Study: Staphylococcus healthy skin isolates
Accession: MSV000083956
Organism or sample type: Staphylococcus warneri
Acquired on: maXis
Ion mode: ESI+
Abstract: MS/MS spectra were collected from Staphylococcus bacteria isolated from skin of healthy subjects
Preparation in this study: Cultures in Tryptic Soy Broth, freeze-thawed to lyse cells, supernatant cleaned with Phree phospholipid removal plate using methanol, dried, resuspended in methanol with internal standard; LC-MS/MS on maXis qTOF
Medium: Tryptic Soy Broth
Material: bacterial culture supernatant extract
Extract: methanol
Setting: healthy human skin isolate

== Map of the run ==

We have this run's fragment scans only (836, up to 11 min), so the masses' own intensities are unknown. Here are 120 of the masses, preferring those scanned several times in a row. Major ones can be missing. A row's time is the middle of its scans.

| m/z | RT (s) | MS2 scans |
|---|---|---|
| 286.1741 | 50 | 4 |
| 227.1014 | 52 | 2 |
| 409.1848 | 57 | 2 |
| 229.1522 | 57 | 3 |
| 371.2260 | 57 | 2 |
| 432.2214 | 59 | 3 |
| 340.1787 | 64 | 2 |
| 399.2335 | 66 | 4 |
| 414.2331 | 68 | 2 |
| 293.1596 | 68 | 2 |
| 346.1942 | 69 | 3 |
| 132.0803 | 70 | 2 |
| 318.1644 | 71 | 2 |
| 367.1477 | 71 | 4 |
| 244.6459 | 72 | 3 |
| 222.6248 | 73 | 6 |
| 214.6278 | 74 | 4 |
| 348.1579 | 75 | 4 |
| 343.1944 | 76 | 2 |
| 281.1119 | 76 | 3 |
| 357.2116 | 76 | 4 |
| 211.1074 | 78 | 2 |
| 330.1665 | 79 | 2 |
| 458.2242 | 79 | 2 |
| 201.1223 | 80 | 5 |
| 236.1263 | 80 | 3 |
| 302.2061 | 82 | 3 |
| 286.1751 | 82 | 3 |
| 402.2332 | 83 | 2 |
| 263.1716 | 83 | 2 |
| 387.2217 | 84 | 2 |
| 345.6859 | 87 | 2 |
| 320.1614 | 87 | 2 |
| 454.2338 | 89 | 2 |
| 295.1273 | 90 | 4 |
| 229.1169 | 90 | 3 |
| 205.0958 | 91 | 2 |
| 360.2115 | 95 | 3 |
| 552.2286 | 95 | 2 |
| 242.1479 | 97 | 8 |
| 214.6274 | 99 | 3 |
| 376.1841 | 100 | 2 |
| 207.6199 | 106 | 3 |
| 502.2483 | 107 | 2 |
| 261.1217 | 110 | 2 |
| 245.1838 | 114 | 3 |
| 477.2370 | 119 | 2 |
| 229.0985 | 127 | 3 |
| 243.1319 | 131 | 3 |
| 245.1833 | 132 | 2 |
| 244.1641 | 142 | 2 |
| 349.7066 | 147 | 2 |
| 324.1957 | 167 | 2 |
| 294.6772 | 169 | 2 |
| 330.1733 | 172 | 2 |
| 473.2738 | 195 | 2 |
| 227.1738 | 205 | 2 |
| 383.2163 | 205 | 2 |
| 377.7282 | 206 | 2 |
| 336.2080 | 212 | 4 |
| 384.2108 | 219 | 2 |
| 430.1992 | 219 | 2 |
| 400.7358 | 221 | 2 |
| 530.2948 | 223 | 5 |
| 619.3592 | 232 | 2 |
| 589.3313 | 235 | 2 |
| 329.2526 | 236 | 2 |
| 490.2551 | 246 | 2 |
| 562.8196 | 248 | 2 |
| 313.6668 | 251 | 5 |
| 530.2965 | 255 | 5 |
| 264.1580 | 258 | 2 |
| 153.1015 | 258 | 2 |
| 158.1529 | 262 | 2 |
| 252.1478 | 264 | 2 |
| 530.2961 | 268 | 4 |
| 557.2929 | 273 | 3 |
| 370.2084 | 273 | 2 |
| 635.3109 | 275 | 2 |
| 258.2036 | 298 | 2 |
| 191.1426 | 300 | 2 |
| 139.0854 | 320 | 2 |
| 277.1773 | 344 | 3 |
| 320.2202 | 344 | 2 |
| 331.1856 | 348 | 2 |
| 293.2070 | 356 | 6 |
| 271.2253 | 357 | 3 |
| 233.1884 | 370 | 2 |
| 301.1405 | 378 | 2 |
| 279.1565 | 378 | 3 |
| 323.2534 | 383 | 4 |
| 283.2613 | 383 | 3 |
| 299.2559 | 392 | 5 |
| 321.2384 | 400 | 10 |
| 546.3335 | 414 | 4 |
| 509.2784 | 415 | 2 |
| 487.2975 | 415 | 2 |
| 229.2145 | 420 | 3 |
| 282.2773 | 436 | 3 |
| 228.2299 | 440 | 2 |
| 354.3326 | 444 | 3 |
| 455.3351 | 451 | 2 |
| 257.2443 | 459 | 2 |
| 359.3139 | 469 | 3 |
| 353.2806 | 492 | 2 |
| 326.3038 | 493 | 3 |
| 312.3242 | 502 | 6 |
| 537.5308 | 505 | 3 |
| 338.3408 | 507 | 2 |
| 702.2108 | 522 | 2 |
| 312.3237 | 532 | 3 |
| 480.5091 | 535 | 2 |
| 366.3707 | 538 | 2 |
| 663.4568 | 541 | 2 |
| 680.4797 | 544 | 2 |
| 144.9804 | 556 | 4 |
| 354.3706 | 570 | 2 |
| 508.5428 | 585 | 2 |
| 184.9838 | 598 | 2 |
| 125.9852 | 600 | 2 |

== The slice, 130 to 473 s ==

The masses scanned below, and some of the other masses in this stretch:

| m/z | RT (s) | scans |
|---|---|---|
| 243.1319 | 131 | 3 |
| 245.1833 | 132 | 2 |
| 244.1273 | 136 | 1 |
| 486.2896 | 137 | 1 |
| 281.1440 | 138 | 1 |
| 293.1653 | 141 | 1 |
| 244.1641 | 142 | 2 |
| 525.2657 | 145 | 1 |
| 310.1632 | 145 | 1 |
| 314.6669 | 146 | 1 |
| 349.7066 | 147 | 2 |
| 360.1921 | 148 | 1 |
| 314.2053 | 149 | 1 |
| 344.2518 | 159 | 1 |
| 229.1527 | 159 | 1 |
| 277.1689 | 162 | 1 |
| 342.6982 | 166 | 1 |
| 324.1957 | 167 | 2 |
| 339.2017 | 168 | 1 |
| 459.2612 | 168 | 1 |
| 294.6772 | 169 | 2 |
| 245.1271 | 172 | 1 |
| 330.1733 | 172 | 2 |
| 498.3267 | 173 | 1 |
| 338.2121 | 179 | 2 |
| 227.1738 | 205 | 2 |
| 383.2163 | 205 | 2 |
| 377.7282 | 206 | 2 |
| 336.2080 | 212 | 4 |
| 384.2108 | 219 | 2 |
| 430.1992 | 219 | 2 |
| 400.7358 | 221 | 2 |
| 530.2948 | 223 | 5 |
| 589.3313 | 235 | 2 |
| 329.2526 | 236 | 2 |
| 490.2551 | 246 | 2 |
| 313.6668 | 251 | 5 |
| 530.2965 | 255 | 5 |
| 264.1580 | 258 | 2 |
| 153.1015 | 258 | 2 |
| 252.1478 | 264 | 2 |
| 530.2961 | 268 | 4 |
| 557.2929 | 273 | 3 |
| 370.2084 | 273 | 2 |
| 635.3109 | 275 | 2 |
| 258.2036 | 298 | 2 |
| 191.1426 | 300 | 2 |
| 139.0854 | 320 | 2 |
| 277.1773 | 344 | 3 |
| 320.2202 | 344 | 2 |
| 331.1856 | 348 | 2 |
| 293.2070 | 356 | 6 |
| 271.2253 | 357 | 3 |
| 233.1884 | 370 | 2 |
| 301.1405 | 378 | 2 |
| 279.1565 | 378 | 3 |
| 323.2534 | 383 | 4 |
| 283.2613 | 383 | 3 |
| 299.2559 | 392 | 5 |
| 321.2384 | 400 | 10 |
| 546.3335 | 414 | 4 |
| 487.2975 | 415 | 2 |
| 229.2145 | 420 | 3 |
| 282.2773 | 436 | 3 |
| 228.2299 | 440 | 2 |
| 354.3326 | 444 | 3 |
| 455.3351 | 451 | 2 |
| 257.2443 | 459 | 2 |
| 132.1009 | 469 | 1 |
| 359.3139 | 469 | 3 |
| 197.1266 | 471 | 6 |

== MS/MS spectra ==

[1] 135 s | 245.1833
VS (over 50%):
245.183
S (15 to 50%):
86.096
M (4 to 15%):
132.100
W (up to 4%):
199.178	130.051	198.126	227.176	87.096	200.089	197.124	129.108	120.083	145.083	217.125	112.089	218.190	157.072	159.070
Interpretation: Ion C12H25N2O3+, likely [M+H]+ of C12H24N2O3; structure open. Confidence 0.70.
Annotated peaks:
  86.096 = C5H12N+
  130.051 = C5H8NO3+
  132.100 = C6H14NO2+
  199.178 = C11H23N2O+
  227.176 = C12H23N2O2+
  245.183 = precursor
Ranked candidates for C12H24N2O3 [M+H]+:
  Leucylleucine, CC(C)CC(N)C(=O)NC(CC(C)C)C(=O)O: 18%
  H-Leu-Ile-OH, CCC(C)C(NC(=O)C(N)CC(C)C)C(=O)O: 6%
  none of these: 76%

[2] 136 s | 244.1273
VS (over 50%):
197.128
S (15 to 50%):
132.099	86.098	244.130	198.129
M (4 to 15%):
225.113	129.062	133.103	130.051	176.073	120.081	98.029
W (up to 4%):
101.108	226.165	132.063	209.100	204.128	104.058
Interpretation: Tentative composition C10H18N3O4+. A better scan would help confirm this.

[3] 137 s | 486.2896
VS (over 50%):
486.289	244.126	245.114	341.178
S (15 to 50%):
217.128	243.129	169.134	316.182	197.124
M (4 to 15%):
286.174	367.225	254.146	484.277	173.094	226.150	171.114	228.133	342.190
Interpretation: Tentative composition C22H40N5O7+. A better scan would help confirm this. Confidence 0.74.
Annotated peaks:
  169.134 = C9H17N2O+
  171.114 = C8H15N2O2+
  197.124 = C5H17N4O4+
  217.128 = C8H17N4O3+
  226.150 = C6H20N5O4+
  228.133 = C10H18N3O3+
  243.129 = C6H19N4O6+
  254.146 = C7H20N5O5+
  316.182 = C9H26N5O7+
  342.190 = C17H28NO6+
  367.225 = C19H31N2O5+
  486.289 = precursor

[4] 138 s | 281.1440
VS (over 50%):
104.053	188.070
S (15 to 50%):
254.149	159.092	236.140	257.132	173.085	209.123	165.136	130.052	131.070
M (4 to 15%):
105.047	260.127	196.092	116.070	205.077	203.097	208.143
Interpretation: Neutral losses: C6H6 to 203.097. Low-mass fragments fit 116.070 C5H10NO2+.

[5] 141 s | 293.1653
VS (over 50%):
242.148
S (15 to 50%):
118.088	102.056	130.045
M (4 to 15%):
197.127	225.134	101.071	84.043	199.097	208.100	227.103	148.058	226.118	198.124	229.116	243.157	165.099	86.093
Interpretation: Low-mass fragments fit 118.088 C5H12NO2+, 102.056 C4H8NO2+, 101.071 C4H9N2O+.

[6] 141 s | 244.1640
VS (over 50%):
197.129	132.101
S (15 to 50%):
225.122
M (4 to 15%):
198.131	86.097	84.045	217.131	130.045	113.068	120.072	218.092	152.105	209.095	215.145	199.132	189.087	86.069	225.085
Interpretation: Ranked ion formulas (unconfirmed): C11H22N3O3+, score 0.10. Low-mass fragments fit 86.097 C5H12N+.

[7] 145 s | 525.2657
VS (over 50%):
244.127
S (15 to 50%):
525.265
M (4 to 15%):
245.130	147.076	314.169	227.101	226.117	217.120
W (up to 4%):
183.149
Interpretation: Ion C23H37N6O8+, likely [M+H]+ of C23H36N6O8; structure open. Confidence 0.86. Class: Polypeptides.
Annotated peaks:
  147.076 = C5H11N2O3+
  226.117 = C10H16N3O3+
  525.265 = precursor
Ranked candidates for C23H36N6O8 [M+H]+:
  CC(C)CC(NC(=O)CNC(=O)C1CCC(=O)N1)C(=O)N1CCCC1C(=O)NC(CCC(N)=O)C(=O)O (in silico): 6%
  CCC(C)C(NC(=O)CNC(=O)C1CCC(=O)N1)C(=O)N1CCCC1C(=O)NC(CCC(N)=O)C(=O)O (in silico): 4%
  none of these: 90%

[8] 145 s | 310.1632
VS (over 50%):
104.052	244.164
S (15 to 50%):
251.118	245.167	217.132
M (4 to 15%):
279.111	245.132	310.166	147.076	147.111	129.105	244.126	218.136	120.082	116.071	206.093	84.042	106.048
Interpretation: Low-mass fragments fit 147.111 C6H15N2O2+, 116.071 C5H10NO2+, 106.048 C3H8NO3+.

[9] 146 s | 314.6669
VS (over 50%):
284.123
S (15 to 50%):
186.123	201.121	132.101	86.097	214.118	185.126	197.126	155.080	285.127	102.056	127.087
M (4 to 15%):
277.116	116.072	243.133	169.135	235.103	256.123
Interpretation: Low-mass fragments fit 102.056 C4H8NO2+, 86.097 C5H12N+. Possible markers: 86.097 (leucine or isoleucine immonium).

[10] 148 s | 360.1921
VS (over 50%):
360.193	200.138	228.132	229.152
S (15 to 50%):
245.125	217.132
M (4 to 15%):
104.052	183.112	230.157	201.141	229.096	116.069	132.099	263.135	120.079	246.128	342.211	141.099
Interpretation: Tentatively Pro-Phe-Pro, O=C(NC(Cc1ccccc1)C(=O)N1CCCC1C(=O)O)C1CCCN1 or a related isomer (C19H25N3O4, [M+H]+). Confidence 0.61. Class: Polypeptides. A better scan would help confirm this.
Annotated peaks:
  116.069 = C5H10NO2+
  120.079 = C8H10N+
  183.112 = C9H15N2O2+
  200.138 = C9H18N3O2+
  217.132 = C13H17N2O+
  228.132 = C10H18N3O3+
  229.096 = C13H13N2O2+
  229.152 = C11H21N2O3+
  245.125 = C14H17N2O2+
  360.193 = precursor

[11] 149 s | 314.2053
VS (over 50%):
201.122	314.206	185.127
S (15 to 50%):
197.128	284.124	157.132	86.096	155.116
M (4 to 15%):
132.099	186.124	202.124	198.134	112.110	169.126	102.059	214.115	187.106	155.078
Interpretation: Ion formula C15H28N3O4+; adduct and structure open. A better scan would help confirm this. Confidence 0.97.
Annotated peaks:
  86.096 = C5H12N+
  112.110 = C7H14N+
  155.116 = C8H15N2O+
  157.132 = C8H17N2O+
  185.127 = C9H17N2O2+
  186.124 = C8H16N3O2+
  187.106 = C8H15N2O3+
  197.128 = C10H17N2O2+
  201.122 = C9H17N2O3+
  314.206 = precursor

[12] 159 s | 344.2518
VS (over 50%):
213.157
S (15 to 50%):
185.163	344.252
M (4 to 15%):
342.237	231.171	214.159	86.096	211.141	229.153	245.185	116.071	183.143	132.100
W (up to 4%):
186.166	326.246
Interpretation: Tentatively Ile-Val-Leu, CCC(C)C(N)C(=O)NC(C(=O)NC(CC(C)C)C(=O)O)C(C)C or a related isomer (C17H33N3O4, [M+H]+). Confidence 0.51. Class: Polypeptides.
Annotated peaks:
  86.096 = C5H12N+
  116.071 = C5H10NO2+
  132.100 = C6H14NO2+
  185.163 = C10H21N2O+
  213.157 = C11H21N2O2+
  229.153 = C11H21N2O3+
  231.171 = C11H23N2O3+
  245.185 = C12H25N2O3+
  344.252 = precursor

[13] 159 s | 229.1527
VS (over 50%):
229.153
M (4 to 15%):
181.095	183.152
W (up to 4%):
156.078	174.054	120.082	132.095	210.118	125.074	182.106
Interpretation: Ion C11H21N2O3+, likely [M+H]+ of C11H20N2O3; structure open. A better scan would help confirm this. Confidence 0.86.
Annotated peaks:
  120.082 = C8H10N+
  181.095 = C9H13N2O2+
  229.153 = precursor

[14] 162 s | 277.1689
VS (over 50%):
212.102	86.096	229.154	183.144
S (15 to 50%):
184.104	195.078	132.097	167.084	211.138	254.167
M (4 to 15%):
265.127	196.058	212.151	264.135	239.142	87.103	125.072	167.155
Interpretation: Low-mass fragments fit 167.155 C10H19N2+, 86.096 C5H12N+. Possible markers: 86.096 (leucine or isoleucine immonium).

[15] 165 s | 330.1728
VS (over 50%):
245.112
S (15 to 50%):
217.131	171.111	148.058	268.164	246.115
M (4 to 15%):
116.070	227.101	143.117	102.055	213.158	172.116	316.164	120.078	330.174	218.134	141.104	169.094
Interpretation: Low-mass fragments fit 116.070 C5H10NO2+, 102.055 C4H8NO2+.

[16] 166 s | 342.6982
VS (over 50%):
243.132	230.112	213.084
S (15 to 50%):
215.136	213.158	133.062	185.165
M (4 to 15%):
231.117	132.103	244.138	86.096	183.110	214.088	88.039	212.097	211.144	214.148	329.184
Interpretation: Low-mass fragments fit 88.039 C3H6NO2+, 86.096 C5H12N+.

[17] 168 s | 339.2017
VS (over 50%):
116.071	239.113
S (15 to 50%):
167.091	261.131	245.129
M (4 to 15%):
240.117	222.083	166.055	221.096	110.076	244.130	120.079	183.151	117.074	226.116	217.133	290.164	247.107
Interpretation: Tentative composition C16H27N4O4+. Confidence 0.77.
Annotated peaks:
  116.071 = C5H10NO2+
  167.091 = C7H11N4O+
  183.151 = C10H19N2O+
  217.133 = C13H17N2O+
  226.116 = C10H16N3O3+
  239.113 = C10H15N4O3+
  245.129 = C14H17N2O2+
  247.107 = C13H15N2O3+

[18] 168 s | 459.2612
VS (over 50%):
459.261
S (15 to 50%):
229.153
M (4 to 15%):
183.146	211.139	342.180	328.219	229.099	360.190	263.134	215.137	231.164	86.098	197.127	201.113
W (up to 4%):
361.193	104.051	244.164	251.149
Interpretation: Tentative composition C21H39N4O5S+. Confidence 0.56.
Annotated peaks:
  86.098 = C5H12N+
  104.051 = C7H6N+
  197.127 = C10H17N2O2+
  211.139 = C6H19N4O4+
  215.137 = C10H19N2O3+
  229.153 = C11H21N2O3+
  231.164 = C10H23N4S+
  244.164 = C11H22N3O3+
  251.149 = C12H19N4O2+
  263.134 = C9H19N4O5+
  328.219 = C16H30N3O4+
  459.261 = precursor

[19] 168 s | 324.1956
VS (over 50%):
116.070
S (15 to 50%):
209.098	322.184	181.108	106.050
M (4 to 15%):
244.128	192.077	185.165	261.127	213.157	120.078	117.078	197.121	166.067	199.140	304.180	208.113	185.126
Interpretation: Low-mass fragments fit 116.070 C5H10NO2+.

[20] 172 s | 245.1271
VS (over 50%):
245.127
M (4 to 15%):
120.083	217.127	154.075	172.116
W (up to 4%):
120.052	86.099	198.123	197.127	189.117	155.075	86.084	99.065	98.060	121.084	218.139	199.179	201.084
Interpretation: Tentative composition C14H17N2O2+.

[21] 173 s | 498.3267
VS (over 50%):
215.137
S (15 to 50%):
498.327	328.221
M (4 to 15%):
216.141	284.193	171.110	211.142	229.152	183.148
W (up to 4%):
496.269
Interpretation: Ion C24H44N5O6+, likely [M+H]+ of C24H43N5O6; structure open. Confidence 0.84.
Annotated peaks:
  183.148 = C10H19N2O+
  229.152 = C11H21N2O3+
  284.193 = C9H26N5O5+
  498.327 = precursor

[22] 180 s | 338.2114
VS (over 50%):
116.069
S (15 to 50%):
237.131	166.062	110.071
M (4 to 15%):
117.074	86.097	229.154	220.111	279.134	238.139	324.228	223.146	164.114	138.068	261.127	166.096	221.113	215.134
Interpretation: Low-mass fragments fit 116.069 C5H10NO2+, 86.097 C5H12N+.

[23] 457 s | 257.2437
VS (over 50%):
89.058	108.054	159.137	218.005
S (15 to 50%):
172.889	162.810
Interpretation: Ion formula C16H33O2+; adduct and structure open. A better scan would help confirm this.

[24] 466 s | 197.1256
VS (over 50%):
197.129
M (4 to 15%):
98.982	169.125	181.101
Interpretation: Tentative composition C10H17N2O2+. A better scan would help confirm this.

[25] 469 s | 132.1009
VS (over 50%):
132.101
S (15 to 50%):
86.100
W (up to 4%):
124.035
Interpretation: Ion formula C6H14NO2+; adduct and structure open. A better scan would help confirm this.

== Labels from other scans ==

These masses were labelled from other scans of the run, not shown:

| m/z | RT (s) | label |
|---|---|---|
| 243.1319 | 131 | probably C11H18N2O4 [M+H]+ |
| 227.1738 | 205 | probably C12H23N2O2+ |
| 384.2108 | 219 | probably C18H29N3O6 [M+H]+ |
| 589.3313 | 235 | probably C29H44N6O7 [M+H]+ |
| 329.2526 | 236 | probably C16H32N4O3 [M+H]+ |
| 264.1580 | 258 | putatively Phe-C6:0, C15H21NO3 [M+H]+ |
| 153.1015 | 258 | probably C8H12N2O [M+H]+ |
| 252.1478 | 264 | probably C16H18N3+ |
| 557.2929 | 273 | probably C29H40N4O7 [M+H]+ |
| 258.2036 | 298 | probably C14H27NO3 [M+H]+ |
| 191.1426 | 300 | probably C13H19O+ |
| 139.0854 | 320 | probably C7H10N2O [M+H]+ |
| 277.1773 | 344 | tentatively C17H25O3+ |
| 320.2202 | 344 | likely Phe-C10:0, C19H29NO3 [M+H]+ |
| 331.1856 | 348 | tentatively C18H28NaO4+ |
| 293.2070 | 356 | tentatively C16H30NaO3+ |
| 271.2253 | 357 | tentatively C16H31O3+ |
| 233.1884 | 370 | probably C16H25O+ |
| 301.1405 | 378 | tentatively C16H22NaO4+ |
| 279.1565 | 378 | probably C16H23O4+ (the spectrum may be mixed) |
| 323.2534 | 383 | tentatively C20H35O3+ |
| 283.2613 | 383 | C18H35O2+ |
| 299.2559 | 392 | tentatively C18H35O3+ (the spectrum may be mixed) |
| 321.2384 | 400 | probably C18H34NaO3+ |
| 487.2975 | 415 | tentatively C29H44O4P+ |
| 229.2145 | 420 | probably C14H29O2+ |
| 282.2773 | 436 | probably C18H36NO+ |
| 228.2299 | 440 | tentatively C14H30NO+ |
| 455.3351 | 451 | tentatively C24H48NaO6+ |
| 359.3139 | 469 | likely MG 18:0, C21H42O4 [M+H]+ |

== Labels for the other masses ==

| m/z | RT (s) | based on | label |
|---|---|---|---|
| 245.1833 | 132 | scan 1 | probably C12H24N2O3 [M+H]+ |
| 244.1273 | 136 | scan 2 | tentatively C10H18N3O4+ |
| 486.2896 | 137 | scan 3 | tentatively C22H40N5O7+ |
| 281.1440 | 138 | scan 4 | unassigned |
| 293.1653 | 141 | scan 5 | unassigned |
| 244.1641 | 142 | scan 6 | unassigned |
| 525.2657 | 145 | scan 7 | probably C23H36N6O8 [M+H]+ |
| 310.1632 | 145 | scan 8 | unassigned |
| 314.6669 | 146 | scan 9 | unassigned |
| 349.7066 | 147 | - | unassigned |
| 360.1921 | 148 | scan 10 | tentatively Pro-Phe-Pro or an isomer, C19H25N3O4 [M+H]+ |
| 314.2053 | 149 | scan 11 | probably C15H28N3O4+ |
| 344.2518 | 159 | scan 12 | tentatively Ile-Val-Leu or an isomer, C17H33N3O4 [M+H]+ |
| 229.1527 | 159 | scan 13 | probably C11H20N2O3 [M+H]+ |
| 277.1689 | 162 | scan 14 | unassigned |
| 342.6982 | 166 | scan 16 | unassigned |
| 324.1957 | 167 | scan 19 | unassigned |
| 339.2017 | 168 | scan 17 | tentatively C16H27N4O4+ |
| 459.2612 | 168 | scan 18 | tentatively C21H39N4O5S+ |
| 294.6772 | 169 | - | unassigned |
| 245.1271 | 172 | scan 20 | tentatively C14H17N2O2+ |
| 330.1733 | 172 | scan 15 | unassigned |
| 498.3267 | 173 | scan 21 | probably C24H43N5O6 [M+H]+ |
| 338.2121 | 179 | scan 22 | unassigned |
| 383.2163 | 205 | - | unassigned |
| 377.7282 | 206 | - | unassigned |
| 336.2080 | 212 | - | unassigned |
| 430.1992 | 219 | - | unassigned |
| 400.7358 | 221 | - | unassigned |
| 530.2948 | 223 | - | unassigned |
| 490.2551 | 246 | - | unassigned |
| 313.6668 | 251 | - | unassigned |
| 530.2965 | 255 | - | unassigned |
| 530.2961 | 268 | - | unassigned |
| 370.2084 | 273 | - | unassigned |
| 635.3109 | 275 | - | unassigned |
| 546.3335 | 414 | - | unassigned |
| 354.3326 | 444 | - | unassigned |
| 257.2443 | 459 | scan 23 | probably C16H33O2+ |
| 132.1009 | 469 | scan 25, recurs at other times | probably C6H14NO2+ (perhaps background, or a peak's tail) |
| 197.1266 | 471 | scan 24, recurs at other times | tentatively C10H17N2O2+ (perhaps background, or a peak's tail) |